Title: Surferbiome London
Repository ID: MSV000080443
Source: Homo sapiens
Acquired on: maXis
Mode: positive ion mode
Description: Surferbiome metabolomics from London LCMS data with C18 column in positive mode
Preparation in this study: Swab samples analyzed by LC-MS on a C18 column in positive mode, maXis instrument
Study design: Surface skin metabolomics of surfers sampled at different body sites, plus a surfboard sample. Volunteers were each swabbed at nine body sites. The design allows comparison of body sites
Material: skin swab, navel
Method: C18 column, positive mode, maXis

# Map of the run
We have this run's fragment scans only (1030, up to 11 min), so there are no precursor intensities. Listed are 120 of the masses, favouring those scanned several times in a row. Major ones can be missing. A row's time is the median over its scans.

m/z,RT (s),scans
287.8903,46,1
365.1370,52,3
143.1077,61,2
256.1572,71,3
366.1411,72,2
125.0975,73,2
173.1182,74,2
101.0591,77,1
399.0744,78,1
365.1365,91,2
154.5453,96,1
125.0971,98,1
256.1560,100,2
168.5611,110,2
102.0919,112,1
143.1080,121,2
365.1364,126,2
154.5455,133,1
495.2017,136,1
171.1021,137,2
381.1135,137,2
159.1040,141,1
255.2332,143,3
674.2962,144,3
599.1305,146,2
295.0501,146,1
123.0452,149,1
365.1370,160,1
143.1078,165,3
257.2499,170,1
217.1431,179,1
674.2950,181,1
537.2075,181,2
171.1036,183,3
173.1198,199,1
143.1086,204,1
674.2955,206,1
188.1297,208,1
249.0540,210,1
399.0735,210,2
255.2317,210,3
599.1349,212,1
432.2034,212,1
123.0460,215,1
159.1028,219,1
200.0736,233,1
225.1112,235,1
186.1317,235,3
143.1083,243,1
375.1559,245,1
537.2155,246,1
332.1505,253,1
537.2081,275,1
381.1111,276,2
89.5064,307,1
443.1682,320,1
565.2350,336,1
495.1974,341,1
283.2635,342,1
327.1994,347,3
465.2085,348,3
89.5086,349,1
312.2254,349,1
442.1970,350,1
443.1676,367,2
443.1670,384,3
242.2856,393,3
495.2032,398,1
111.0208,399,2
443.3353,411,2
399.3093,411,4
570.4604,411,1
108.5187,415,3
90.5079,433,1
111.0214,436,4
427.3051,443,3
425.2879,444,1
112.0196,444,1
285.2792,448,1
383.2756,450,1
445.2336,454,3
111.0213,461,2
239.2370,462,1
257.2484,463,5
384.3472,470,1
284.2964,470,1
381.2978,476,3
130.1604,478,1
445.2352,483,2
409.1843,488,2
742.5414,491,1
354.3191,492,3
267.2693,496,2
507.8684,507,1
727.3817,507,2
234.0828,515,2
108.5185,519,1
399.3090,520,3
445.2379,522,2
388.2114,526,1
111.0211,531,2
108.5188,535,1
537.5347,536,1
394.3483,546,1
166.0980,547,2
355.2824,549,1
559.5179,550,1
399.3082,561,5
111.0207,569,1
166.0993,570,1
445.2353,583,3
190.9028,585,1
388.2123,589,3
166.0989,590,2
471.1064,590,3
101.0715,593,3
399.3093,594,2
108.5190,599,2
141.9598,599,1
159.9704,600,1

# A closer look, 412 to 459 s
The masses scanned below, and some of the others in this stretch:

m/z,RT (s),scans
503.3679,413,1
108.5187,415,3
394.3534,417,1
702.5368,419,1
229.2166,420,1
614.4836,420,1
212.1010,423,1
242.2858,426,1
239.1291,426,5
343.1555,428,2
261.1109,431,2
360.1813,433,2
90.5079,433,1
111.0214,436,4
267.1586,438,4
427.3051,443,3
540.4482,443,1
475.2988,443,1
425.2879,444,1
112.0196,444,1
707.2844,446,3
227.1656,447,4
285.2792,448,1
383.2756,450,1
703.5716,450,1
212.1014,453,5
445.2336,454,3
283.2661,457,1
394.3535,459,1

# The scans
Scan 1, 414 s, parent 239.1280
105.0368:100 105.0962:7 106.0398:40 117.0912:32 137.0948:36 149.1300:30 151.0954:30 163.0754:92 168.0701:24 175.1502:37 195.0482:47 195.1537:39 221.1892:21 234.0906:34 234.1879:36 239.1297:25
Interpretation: Composition C13H19O4+; not identified further. This scan alone may not settle the call. Some main peaks are unassigned, so the spectrum may be mixed.

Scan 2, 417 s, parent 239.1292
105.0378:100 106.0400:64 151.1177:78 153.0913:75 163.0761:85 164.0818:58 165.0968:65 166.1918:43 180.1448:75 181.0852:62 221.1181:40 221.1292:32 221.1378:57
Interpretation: Tentative composition C13H19O4+. This scan alone may not settle the call.

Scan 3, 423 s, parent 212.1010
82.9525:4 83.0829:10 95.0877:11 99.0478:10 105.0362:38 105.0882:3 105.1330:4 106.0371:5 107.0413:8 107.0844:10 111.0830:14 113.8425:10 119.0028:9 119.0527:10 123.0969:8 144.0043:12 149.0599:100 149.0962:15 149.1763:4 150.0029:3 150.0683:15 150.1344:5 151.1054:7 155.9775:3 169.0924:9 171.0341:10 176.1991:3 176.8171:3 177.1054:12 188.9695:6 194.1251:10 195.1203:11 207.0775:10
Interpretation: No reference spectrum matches. Formula: undetermined.

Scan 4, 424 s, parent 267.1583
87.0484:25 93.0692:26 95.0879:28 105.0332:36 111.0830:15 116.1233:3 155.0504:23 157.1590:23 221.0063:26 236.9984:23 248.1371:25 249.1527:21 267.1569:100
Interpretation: Tentative composition C15H23O4+. Possibly formed in the source.

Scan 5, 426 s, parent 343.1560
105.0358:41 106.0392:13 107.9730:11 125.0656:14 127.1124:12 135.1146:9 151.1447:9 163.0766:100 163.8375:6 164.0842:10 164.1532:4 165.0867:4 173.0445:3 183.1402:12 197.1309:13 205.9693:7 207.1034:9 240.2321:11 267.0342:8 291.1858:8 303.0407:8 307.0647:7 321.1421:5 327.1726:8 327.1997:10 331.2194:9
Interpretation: Composition C20H23O5+; not identified further. This scan alone may not settle the call.

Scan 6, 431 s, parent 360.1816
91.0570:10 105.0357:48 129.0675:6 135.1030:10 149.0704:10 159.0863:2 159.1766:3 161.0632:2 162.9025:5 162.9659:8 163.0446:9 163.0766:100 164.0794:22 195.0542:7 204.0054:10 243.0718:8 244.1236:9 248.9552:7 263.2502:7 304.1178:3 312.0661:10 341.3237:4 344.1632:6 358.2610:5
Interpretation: Composition C20H26NO5+; not identified further. This scan alone may not settle the call.

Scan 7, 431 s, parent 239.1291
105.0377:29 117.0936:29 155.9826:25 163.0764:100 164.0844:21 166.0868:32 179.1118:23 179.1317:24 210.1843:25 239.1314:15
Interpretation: Composition C13H19O4+; not identified further. This scan alone may not settle the call.

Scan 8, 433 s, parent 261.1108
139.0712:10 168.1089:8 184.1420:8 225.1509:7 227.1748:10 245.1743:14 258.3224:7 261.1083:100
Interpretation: Tentative composition C13H18NaO4+. This ion alone may not settle the call.

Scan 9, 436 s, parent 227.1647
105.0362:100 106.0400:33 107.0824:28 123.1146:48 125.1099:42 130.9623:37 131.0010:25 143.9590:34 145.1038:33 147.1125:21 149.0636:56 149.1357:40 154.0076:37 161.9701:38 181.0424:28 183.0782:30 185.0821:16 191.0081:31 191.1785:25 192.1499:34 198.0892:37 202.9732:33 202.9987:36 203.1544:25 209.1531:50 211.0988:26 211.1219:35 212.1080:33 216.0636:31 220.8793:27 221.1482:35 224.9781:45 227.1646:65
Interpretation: Tentative composition C13H23O3+. Some main peaks are unassigned, so the spectrum may be mixed.

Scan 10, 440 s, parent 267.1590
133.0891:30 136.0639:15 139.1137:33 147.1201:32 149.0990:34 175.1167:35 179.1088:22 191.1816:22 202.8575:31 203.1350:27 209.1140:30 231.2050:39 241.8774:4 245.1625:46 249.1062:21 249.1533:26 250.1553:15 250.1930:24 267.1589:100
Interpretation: Tentative composition C15H23O4+. This spectrum alone may not be enough to confirm it. Some main peaks are unassigned, so the spectrum may be mixed.

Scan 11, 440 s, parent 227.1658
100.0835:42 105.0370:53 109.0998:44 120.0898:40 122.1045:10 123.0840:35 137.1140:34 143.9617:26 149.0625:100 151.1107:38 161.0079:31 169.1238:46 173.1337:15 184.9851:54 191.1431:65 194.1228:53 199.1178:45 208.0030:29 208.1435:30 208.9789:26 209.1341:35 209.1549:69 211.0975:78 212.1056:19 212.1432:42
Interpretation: Tentative composition C13H23O3+. This scan alone may not settle the call. Some main peaks are unassigned, so the spectrum may be mixed.

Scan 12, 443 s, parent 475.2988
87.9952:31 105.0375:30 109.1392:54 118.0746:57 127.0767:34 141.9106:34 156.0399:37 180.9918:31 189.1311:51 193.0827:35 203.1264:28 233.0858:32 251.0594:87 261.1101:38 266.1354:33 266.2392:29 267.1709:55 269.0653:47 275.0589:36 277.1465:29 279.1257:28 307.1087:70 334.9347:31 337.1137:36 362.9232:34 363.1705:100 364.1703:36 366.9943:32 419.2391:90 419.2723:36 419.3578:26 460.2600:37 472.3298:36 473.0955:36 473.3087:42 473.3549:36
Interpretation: Tentative composition C28H44O4P+. This scan alone may not settle the call. Some main peaks are unassigned, so the spectrum may be mixed.

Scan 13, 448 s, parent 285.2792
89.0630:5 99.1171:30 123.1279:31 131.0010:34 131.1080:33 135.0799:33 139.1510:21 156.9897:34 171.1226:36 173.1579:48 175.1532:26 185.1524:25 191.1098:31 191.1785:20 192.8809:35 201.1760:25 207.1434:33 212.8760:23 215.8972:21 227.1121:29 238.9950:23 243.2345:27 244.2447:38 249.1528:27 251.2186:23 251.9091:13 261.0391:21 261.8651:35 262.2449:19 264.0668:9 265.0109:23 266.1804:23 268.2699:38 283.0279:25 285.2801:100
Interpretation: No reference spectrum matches. Formula: undetermined. By mass alone: 99.1171 C7H15+.

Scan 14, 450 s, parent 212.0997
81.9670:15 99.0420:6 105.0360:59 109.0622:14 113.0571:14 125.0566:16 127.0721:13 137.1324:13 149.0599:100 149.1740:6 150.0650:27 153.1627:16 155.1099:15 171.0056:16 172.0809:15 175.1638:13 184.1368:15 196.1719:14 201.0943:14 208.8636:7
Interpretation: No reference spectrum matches. Formula: undetermined.

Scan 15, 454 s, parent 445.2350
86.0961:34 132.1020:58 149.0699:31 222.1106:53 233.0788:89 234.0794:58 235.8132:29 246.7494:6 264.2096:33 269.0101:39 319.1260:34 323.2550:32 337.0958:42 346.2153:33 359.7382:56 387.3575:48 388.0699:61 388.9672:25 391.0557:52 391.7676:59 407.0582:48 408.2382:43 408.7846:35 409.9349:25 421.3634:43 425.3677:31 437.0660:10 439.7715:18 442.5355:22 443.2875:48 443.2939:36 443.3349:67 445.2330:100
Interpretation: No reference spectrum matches. Formula: undetermined. By mass alone: 132.1020 C6H14NO2+, 86.0961 C5H12N+. Commonly read as 86.0961 (leucine or isoleucine immonium), though other structures fit.

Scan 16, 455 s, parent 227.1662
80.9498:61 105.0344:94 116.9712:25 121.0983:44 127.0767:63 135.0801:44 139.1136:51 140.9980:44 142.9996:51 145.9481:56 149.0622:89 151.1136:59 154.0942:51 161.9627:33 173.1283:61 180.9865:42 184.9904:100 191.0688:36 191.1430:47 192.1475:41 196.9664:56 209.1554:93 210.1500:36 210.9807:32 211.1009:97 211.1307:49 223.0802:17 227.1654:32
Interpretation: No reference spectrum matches. Formula: undetermined. Neutral losses: H2O to 209.1554, 2 H2O to 191.1430.

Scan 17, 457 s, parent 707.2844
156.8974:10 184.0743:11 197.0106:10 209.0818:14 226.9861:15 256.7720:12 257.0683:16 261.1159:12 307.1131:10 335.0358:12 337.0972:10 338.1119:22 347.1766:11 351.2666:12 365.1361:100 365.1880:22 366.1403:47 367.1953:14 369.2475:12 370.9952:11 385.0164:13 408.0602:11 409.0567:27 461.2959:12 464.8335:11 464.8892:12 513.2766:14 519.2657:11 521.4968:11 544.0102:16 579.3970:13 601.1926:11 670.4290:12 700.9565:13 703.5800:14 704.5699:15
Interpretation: Tentative composition C40H44NaO10+. This ion alone may not settle the call.
Peak formulas, by exact mass: m/z 307.1131 C14H20NaO6+; m/z 335.0358 C13H12NaO9+; m/z 367.1953 C16H31O9+

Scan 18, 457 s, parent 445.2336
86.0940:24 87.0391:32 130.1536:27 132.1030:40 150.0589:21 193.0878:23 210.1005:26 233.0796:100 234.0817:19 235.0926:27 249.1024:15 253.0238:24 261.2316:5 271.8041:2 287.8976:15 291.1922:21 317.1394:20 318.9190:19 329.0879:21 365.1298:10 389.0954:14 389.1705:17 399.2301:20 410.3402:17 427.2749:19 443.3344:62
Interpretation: Tentative composition C24H33N2O6+.

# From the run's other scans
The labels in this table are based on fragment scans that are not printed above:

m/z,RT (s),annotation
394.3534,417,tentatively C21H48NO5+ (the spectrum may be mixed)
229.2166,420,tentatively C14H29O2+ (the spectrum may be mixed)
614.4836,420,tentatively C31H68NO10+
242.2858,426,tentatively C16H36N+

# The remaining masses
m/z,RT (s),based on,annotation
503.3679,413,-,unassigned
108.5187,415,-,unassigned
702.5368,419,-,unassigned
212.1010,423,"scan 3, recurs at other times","unassigned (perhaps background, or a peak's tail)"
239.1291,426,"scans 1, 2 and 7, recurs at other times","probably C13H19O4+ (the spectrum may be mixed) (perhaps background, or a peak's tail)"
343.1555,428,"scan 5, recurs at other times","probably C20H23O5+ (perhaps background, or a peak's tail)"
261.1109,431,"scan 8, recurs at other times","tentatively C13H18NaO4+ (perhaps background, or a peak's tail)"
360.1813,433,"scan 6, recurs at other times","probably C20H26NO5+ (perhaps background, or a peak's tail)"
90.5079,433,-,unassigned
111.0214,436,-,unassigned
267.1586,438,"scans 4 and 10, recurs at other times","tentatively C15H23O4+ (perhaps background, or a peak's tail)"
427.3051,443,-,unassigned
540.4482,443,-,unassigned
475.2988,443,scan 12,tentatively C28H44O4P+ (the spectrum may be mixed)
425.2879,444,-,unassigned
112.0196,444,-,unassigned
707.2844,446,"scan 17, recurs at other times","tentatively C40H44NaO10+ (perhaps background, or a peak's tail)"
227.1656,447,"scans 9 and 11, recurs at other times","tentatively C13H23O3+ (the spectrum may be mixed) (perhaps background, or a peak's tail)"
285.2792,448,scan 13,unassigned
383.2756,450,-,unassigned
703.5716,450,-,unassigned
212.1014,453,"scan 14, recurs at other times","unassigned (perhaps background, or a peak's tail)"
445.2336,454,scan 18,tentatively C24H33N2O6+
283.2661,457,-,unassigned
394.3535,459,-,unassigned